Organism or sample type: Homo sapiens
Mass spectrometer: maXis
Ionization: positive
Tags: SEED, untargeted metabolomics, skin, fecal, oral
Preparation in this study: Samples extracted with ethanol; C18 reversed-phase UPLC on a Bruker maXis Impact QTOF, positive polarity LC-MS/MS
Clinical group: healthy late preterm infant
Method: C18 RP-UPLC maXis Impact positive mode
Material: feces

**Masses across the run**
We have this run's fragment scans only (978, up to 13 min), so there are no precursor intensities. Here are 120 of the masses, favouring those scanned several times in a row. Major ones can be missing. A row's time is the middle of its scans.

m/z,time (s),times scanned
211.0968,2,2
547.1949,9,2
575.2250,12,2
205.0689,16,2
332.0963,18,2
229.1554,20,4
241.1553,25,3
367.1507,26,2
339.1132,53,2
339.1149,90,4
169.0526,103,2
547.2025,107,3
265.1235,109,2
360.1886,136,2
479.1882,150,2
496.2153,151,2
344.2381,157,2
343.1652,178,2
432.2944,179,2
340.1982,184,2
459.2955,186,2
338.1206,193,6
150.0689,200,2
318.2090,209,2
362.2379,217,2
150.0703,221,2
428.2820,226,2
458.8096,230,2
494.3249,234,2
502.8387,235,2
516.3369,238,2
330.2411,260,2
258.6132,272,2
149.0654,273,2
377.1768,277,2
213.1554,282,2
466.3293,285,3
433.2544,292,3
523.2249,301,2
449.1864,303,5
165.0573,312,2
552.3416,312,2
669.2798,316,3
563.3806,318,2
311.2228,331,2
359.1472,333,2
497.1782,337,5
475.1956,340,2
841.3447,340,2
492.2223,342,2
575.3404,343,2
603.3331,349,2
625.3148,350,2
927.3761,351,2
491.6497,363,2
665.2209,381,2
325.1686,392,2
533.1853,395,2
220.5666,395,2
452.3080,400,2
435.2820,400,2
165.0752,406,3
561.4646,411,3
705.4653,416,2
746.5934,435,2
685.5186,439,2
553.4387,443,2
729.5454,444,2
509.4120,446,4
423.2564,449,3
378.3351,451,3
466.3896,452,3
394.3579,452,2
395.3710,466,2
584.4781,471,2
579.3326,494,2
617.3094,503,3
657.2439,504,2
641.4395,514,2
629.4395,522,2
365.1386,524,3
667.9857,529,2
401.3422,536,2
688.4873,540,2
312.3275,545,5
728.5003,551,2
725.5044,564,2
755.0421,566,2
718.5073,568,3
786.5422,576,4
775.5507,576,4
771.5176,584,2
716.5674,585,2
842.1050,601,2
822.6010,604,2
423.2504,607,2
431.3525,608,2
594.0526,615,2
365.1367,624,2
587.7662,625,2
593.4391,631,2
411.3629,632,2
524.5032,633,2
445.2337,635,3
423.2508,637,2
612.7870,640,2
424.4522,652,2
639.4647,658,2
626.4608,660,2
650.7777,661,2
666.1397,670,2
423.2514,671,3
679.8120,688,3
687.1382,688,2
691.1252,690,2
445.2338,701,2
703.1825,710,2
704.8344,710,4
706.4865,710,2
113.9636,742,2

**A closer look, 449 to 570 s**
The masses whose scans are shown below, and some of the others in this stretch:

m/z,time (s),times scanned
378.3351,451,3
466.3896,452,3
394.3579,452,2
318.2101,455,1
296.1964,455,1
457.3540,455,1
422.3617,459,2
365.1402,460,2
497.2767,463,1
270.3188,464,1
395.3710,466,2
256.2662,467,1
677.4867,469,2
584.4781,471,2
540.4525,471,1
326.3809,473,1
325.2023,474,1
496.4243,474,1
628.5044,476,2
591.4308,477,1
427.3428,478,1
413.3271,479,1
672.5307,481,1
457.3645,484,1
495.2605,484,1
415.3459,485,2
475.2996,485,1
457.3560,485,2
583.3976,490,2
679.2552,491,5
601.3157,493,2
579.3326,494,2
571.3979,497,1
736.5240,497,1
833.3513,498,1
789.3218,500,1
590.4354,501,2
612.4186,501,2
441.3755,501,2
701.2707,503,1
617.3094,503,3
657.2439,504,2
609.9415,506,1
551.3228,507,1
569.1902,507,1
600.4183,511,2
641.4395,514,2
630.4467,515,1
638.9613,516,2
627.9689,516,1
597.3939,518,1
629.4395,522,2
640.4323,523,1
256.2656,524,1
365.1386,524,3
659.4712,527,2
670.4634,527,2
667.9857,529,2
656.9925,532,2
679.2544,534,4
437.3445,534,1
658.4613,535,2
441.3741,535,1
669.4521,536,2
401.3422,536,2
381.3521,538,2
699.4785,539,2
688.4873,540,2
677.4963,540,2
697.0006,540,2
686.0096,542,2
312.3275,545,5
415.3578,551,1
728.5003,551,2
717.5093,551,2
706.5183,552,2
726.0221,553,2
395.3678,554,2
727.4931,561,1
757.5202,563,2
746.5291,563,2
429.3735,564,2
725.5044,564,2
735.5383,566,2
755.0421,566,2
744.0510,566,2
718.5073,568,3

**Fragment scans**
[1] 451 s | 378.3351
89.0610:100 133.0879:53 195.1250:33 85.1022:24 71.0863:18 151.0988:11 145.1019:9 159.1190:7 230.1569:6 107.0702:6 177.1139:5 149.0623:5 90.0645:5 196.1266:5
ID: Small ions: 107.0702 C4H11O3+, 89.0610 C4H9O2+, 85.1022 C6H13+, 71.0863 C5H11+. Possible markers: 89.0610 (polyethylene glycol unit). No formula scored well. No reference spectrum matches.

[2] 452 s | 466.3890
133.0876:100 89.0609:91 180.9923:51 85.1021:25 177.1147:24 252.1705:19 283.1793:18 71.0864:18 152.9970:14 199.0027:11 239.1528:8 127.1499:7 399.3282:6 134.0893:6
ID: Small ions: 127.1499 C9H19+, 89.0609 C4H9O2+, 85.1021 C6H13+, 71.0864 C5H11+. Possible markers: 89.0609 (polyethylene glycol unit). No formula scored well. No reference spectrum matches.

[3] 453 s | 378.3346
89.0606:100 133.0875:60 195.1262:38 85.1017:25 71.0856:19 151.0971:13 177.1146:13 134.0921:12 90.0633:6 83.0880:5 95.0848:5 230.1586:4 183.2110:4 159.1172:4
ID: Small ions: 89.0606 C4H9O2+, 85.1017 C6H13+, 71.0856 C5H11+. Possible markers: 89.0606 (polyethylene glycol unit). No formula scored well. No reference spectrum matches.

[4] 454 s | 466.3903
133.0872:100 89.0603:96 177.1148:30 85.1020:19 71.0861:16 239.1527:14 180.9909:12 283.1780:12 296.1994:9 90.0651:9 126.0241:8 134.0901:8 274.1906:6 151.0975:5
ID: Small ions: 89.0603 C4H9O2+, 85.1020 C6H13+, 71.0861 C5H11+. Possible markers: 89.0603 (polyethylene glycol unit). No formula scored well. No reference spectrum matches.

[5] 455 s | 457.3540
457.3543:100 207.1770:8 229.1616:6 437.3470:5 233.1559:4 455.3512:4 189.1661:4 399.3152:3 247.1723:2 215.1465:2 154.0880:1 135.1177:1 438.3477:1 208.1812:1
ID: Neutral losses: HF to 437.3470. Small ions: 135.1177 C10H15+. No formula scored well. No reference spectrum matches.

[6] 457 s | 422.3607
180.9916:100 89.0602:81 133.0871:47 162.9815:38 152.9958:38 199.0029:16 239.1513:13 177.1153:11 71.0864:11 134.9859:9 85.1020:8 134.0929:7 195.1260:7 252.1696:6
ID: Small ions: 89.0602 C4H9O2+, 85.1020 C6H13+, 71.0864 C5H11+. Possible markers: 89.0602 (polyethylene glycol unit). No formula scored well. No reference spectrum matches.

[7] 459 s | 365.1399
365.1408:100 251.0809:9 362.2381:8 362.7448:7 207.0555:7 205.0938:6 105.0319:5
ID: Ion formula probably C20H22NaO5+. This scan alone may not settle the call.

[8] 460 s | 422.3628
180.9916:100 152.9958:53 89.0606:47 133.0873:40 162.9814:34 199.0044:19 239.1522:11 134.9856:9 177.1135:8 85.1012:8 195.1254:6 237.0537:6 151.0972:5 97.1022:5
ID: Small ions: 89.0606 C4H9O2+, 85.1012 C6H13+. Possible markers: 89.0606 (polyethylene glycol unit). No formula scored well. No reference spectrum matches.

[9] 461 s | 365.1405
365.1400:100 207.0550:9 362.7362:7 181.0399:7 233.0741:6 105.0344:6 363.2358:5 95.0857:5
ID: Ion formula probably C20H22NaO5+. This scan alone may not settle the call.

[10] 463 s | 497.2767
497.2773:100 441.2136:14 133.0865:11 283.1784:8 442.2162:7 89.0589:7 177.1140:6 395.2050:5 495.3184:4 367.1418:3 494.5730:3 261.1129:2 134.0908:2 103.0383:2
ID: Ion formula probably C24H42NaO9+. This scan alone may not settle the call.
Annotated peaks:
497.2773 C24H42NaO9+ (precursor)
441.2136 C20H34NaO9+
283.1784 C12H27O7+
177.1140 C8H17O4+
133.0865 C6H13O3+
103.0383 C4H7O3+
89.0589 C4H9O2+

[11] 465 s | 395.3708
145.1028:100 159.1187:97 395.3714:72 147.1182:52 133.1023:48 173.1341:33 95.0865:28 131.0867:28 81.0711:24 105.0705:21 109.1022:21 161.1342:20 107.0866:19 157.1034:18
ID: Ion formula probably C29H47+. Class: Steroids and steroid derivatives.
Possible structures (probability):
19% Ikshusterol, CCC(CCC(C)C1CCC2C3C(O)C=C4CC(O)CCC4(C)C3CCC12C)C(C)C as [M+H-2H2O]+
4% Stigmast-4-ene-3,6-diol, CCC(CCC(C)C1CCC2C3CC(O)C4=CC(O)CCC4(C)C3CCC12C)C(C)C as [M+H-2H2O]+
4% CCC(CCC(C)C1CCC2C3C=CC4=CC=CCC4(C)C3CCC12C)C(C)C as [M+H]+
73% something else
Annotated peaks:
395.3714 C29H47+ (precursor)
173.1341 C13H17+
161.1342 C12H17+
159.1187 C12H15+
157.1034 C12H13+
147.1182 C11H15+
145.1028 C11H13+
133.1023 C10H13+
131.0867 C10H11+
109.1022 C8H13+
107.0866 C8H11+
105.0705 C8H9+
95.0865 C7H11+
81.0711 C6H9+

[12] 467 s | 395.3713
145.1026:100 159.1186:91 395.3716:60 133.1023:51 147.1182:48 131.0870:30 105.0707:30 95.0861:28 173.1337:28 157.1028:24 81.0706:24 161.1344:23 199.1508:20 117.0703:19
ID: C29H47+; most likely C29H50O2 as [M+H-2H2O]+. No structure assigned. Class: Steroids and steroid derivatives.
Annotated peaks:
395.3716 C29H47+ (precursor)
199.1508 C15H19+
173.1337 C13H17+
161.1344 C12H17+
159.1186 C12H15+
157.1028 C12H13+
147.1182 C11H15+
145.1026 C11H13+
133.1023 C10H13+
131.0870 C10H11+
117.0703 C9H9+
105.0707 C8H9+
95.0861 C7H11+
81.0706 C6H9+

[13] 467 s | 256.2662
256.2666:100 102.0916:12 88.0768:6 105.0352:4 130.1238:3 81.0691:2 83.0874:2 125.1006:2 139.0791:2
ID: C16H34NO+; most likely C16H33NO as [M+H]+. No structure assigned. This scan alone may not settle the call.
Possible structures for C16H33NO [M+H]+ (probability):
30% Palmitamide, CCCCCCCCCCCCCCCC(N)=O
70% something else
Annotated peaks:
256.2666 C16H34NO+ (precursor)
130.1238 C7H16NO+
102.0916 C5H12NO+
88.0768 C4H10NO+
83.0874 C6H11+
81.0691 C6H9+

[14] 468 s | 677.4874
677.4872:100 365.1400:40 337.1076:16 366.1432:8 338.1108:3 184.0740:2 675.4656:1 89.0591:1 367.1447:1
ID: Ion formula probably C34H70NaO11+. This ion alone may not settle the call.

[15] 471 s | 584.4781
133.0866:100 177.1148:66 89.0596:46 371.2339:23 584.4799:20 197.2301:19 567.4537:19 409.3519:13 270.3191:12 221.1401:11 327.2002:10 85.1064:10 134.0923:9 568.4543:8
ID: Ion formula probably C30H66NO9+. This scan alone may not settle the call.
Annotated peaks:
584.4799 C30H66NO9+ (precursor)
567.4537 C30H63O9+
327.2002 C14H31O8+
270.3191 C18H40N+
221.1401 C10H21O5+
133.0866 C6H13O3+
89.0596 C4H9O2+

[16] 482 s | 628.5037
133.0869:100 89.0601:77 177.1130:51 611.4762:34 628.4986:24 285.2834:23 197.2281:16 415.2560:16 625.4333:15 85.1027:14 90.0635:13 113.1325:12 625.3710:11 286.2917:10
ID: C32H70NO10+; most likely C32H66O10 as [M+NH4]+. No structure assigned. This scan alone may not settle the call.
Possible structures for C32H66O10 [M+NH4]+ (probability):
35% CCCCCCCCCCCCCCOCCOCCOCCOCCOCCOCCOCCOCCOCCO
4% CCCCCCCCOCCOCCOCCOCCOCCOCCOCCOCCOCCOCCCCCC
4% CCCCCCCOCCOCCOCCOCCOCCOCCOCCOCCOCCOCCCCCCC
57% something else
Annotated peaks:
628.4986 C32H70NO10+ (precursor)
611.4762 C32H67O10+
415.2560 C18H39O10+
197.2281 C14H29+
177.1130 C8H17O4+
133.0869 C6H13O3+
113.1325 C8H17+
89.0601 C4H9O2+
85.1027 C6H13+

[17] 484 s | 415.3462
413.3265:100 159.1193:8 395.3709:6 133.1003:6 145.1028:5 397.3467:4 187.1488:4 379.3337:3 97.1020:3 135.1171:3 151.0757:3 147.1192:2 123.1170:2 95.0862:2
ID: Tentative formulas, best first: C24H47O5+, score 0.14. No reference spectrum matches.

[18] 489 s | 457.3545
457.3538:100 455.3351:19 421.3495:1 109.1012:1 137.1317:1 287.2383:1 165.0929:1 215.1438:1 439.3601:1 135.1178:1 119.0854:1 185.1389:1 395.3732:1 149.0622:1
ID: Ion formula probably C30H47O3+. The selected precursor is its M+2 isotope peak.

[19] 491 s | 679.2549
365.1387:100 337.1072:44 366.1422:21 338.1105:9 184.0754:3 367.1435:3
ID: Tentative formulas, best first: C40H39O10+, score 0.14. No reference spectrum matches.

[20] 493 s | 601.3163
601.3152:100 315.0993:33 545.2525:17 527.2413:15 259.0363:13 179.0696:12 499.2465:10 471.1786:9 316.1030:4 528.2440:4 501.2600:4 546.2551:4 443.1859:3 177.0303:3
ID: C28H51NaO10P+; most likely C28H51O10P as [M+Na]+. No structure assigned. This scan alone may not settle the call.
Annotated peaks:
601.3152 C28H51NaO10P+ (precursor)
545.2525 C24H43NaO10P+
527.2413 C24H41NaO9P+
471.1786 C20H33NaO9P+

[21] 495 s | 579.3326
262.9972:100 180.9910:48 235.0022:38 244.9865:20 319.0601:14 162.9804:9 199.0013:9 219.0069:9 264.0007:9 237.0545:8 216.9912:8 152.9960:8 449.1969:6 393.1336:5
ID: Appears at about the same time as scan 20, and together they fit one molecule, C28H51O10P, as [M+Na]+ there and [M+H]+ here. The ion is then C28H52O10P+.

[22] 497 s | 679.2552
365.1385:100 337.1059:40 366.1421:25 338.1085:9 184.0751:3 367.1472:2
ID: Tentative formulas, best first: C40H39O10+, score 0.20. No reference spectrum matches.

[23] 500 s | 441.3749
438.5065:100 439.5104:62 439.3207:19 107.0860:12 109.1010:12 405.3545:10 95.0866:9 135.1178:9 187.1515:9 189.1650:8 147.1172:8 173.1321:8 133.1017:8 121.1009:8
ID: Ion formula C30H49O2+; adduct and structure open. This scan alone may not settle the call. Much of the strong signal is not assigned to this ion.

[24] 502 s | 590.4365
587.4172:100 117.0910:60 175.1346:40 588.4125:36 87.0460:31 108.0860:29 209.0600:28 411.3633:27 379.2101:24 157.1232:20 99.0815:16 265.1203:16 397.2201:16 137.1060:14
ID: Small ions: 87.0460 C4H7O2+. No formula scored well. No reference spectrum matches.

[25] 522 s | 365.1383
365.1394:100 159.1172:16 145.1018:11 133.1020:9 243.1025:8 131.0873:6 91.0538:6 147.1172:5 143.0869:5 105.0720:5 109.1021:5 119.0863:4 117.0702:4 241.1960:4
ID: Ion formula probably C22H21O5+.
Annotated peaks:
365.1394 C22H21O5+ (precursor)
243.1025 C15H15O3+
159.1172 C12H15+
147.1172 C11H15+
145.1018 C11H13+
143.0869 C11H11+
133.1020 C10H13+
131.0873 C10H11+
119.0863 C9H11+
117.0702 C9H9+
109.1021 C8H13+
105.0720 C8H9+
91.0538 C7H7+

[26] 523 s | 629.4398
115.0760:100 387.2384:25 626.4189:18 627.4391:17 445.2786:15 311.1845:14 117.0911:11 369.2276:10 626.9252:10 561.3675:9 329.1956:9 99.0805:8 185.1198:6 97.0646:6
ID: Ion formula probably C36H62NaO7+. This scan alone may not settle the call.
Annotated peaks:
185.1198 C10H17O3+
117.0911 C6H13O2+
115.0760 C6H11O2+
99.0805 C6H11O+
97.0646 C6H9O+

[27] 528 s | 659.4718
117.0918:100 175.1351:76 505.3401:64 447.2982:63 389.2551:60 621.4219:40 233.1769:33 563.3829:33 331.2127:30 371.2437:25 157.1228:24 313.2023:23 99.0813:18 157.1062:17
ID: Tentative formulas, best first: C36H67O10+, score 0.39. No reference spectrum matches.

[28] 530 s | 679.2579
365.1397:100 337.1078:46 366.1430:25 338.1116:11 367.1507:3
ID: Tentative formulas, best first: C33H43O15+, score 0.29; C31H44NaO15+, score 0.12. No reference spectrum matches.

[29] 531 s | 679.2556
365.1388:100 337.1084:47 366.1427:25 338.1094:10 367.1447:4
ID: Tentative formulas, best first: C40H39O10+, score 0.19. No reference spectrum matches.

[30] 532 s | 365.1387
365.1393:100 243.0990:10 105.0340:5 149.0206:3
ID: Ion formula probably C20H22NaO5+.
Annotated peaks:
365.1393 C20H22NaO5+ (precursor)
243.0990 C13H16NaO3+
149.0206 C6H6NaO3+
105.0340 C7H5O+

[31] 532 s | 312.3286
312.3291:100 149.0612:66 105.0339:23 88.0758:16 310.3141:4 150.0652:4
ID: Ion formula C20H42NO+; adduct and structure open. This scan alone may not settle the call.

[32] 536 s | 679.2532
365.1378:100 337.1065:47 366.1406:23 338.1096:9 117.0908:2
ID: Tentative formulas, best first: C40H39O10+, score 0.16. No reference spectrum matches.

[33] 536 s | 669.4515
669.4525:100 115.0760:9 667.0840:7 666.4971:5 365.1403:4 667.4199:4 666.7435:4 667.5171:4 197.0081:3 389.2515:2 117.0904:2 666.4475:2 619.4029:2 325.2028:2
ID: Ion formula probably C35H67NaO8P+. This ion alone may not settle the call.

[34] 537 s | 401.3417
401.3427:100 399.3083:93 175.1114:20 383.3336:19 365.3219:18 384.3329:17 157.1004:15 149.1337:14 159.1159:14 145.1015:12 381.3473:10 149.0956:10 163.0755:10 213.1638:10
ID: Ion formula C27H45O2+; adduct and structure open. Class: Steroids and steroid derivatives.
Possible structures for C27H44O2 [M+H]+ (probability):
26% 7-Oxocholesterol, CC(C)CCCC(C)C1CCC2C3C(=O)C=C4CC(O)CCC4(C)C3CCC12C
12% alfacalcidol, C=C1C(=CC=C2CCCC3(C)C2CCC3C(C)CCCC(C)C)CC(O)CC1O
5% cholesta-5,7-dien-3beta,24S-diol, CC(C)C(O)CCC(C)C1CCC2C3=CC=C4CC(O)CCC4(C)C3CCC21C
4% cholesta-5,7-dien-3beta,25-diol, CC(CCCC(C)(C)O)C1CCC2C3=CC=C4CC(O)CCC4(C)C3CCC21C
53% something else
Annotated peaks:
401.3427 C27H45O2+ (precursor)
383.3336 C27H43O+
365.3219 C27H41+
213.1638 C16H21+
175.1114 C12H15O+
163.0755 C10H11O2+
159.1159 C12H15+
157.1004 C12H13+
149.1337 C11H17+
149.0956 C10H13O+
145.1015 C11H13+

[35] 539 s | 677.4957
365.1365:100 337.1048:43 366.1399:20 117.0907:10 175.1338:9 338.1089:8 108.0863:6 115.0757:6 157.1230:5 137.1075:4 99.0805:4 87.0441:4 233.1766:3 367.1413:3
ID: Tentative formulas, best first: C38H70NaO8+, score 0.08. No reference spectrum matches.

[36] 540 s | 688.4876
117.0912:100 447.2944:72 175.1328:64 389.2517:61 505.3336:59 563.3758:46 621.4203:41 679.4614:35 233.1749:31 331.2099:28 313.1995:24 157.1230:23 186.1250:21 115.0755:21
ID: Tentative formulas, best first: C37H71NO8P+, score 0.13. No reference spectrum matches.

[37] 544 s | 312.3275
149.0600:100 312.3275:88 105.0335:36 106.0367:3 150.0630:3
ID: Ion formula C20H42NO+; adduct and structure open. This scan alone may not settle the call.

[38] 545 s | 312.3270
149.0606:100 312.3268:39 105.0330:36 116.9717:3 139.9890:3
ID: Ion formula C20H42NO+; adduct and structure open. This scan alone may not settle the call. Much of the strong signal is not assigned to this ion.

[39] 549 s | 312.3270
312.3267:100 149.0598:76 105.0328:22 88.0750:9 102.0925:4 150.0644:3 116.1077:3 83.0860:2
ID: C20H42NO+; most likely C20H41NO as [M+H]+. No structure assigned.

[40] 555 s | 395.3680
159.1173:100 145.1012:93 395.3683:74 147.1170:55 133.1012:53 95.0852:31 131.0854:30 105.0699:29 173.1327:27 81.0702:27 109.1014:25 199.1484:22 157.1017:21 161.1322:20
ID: Ion formula probably C29H47+. Class: Steroids and steroid derivatives.
Possible structures (probability):
19% Ikshusterol, CCC(CCC(C)C1CCC2C3C(O)C=C4CC(O)CCC4(C)C3CCC12C)C(C)C as [M+H-2H2O]+
4% Stigmast-4-ene-3,6-diol, CCC(CCC(C)C1CCC2C3CC(O)C4=CC(O)CCC4(C)C3CCC12C)C(C)C as [M+H-2H2O]+
4% CCC(CCC(C)C1CCC2C3C=CC4=CC=CCC4(C)C3CCC12C)C(C)C as [M+H]+
73% something else
Annotated peaks:
395.3683 C29H47+ (precursor)
199.1484 C15H19+
173.1327 C13H17+
161.1322 C12H17+
159.1173 C12H15+
157.1017 C12H13+
147.1170 C11H15+
145.1012 C11H13+
133.1012 C10H13+
131.0854 C10H11+
109.1014 C8H13+
105.0699 C8H9+
95.0852 C7H11+
81.0702 C6H9+

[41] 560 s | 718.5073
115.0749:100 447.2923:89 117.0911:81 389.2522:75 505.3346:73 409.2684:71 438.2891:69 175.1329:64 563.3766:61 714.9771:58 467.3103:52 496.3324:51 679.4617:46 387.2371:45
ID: Tentative formulas, best first: C38H73NO9P+, score 0.08. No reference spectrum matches.

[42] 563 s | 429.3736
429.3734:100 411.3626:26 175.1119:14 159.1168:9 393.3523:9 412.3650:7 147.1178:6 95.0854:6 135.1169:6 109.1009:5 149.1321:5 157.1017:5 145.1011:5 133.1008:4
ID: Tentatively CCC(CCC(C)C1CCC2C3C(=O)C=C4CC(O)CCC4(C)C3CCC12C)C(C)C or a related isomer (C29H48O2, [M+H]+). Class: Steroids and steroid derivatives.
Possible structures for C29H48O2 [M+H]+ (probability):
24% CCC(CCC(C)C1CCC2C3C(=O)C=C4CC(O)CCC4(C)C3CCC12C)C(C)C
10% 6alpha-hydroxystigmast-4-en-3-one, CCC(CCC(C)C1CCC2C3CC(O)C4=CC(=O)CCC4(C)C3CCC12C)C(C)C
5% CCC(CCC(C)C1CCC2C3C(C=O)=C4CC(O)CCC4(C)C3CCC12C)C(C)C
61% something else
Annotated peaks:
429.3734 C29H49O2+ (precursor)
411.3626 C29H47O+
393.3523 C29H45+
175.1119 C12H15O+
159.1168 C12H15+
157.1017 C12H13+
149.1321 C11H17+
147.1178 C11H15+
145.1011 C11H13+
135.1169 C10H15+
133.1008 C10H13+
109.1009 C8H13+
95.0854 C7H11+

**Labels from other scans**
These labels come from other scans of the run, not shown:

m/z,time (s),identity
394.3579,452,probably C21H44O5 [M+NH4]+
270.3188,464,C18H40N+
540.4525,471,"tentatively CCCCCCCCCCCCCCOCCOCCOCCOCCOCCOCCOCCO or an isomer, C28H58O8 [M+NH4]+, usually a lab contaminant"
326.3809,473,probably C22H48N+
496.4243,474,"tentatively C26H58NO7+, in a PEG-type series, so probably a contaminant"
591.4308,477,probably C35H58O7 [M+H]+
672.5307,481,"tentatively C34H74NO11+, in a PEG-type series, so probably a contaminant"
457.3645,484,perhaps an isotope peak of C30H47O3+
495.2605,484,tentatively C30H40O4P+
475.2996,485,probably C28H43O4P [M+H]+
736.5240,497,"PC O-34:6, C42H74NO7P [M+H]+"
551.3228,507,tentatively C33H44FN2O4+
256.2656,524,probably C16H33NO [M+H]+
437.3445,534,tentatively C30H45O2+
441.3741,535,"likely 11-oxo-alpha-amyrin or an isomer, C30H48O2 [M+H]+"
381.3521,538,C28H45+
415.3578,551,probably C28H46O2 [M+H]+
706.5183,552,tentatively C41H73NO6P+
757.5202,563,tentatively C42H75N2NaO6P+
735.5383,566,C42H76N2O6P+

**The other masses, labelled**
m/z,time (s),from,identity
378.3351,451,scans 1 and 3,unlabelled
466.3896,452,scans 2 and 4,unlabelled
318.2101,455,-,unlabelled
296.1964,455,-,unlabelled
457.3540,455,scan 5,unlabelled
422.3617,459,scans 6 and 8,unlabelled
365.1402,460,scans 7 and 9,tentatively C20H22NaO5+
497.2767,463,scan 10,tentatively C24H42NaO9+
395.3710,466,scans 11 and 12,probably C29H50O2 [M+H-2H2O]+
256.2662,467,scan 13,probably C16H33NO [M+H]+
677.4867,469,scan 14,tentatively C34H70NaO11+
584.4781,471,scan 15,"tentatively C30H66NO9+, in a PEG-type series, so probably a contaminant"
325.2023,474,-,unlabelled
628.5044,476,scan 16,"probably C32H66O10 [M+NH4]+, in a PEG-type series, so probably a contaminant"
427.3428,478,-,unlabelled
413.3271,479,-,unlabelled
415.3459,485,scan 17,unlabelled
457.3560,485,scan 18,perhaps an isotope peak of C30H47O3+
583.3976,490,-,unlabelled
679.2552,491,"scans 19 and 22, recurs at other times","unlabelled (perhaps background, or a peak's tail)"
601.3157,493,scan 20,probably C28H51O10P [M+Na]+
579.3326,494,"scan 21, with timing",probably [M+H]+ of the molecule that gives 601.3157 (C28H51O10P)
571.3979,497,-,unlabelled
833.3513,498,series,"likely an ethoxylated polymer, one of a series 44.026 Da apart in neutral mass"
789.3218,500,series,"likely an ethoxylated polymer, one of a series 44.026 Da apart in neutral mass"
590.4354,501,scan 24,unlabelled
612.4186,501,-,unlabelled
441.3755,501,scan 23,probably C30H49O2+ (the spectrum may be mixed)
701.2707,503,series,"likely an ethoxylated polymer, one of a series 44.026 Da apart in neutral mass"
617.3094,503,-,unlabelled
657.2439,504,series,"likely an ethoxylated polymer, one of a series 44.026 Da apart in neutral mass"
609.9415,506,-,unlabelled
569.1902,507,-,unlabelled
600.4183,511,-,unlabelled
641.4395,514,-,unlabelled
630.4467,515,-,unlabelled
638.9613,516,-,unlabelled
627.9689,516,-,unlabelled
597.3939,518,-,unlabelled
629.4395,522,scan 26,tentatively C36H62NaO7+
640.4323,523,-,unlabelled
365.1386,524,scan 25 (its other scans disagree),tentatively C22H21O5+
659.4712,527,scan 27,unlabelled
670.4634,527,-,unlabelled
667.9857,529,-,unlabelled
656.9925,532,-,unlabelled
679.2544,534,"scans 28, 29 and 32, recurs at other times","unlabelled (perhaps background, or a peak's tail)"
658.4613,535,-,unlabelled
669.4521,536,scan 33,tentatively C35H67NaO8P+
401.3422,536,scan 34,C27H45O2+
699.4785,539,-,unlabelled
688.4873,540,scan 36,unlabelled
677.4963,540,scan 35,unlabelled
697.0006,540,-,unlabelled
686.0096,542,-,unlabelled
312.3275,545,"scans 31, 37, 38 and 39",probably C20H41NO [M+H]+
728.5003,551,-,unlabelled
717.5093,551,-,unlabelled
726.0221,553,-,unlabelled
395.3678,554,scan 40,tentatively C29H47+
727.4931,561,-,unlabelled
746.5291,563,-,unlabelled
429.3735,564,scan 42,"tentatively CCC(CCC(C)C1CCC2C3C(=O)C=C4CC(O)CCC4(C)C3CCC12C)C(C)C or an isomer, C29H48O2 [M+H]+"
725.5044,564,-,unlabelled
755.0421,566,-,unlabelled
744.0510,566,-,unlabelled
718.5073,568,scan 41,unlabelled

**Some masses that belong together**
- At 493 s, 2 masses probably come from one molecule, C28H51O10P: 601.3157 [M+Na]+ and 579.3326 [M+H]+.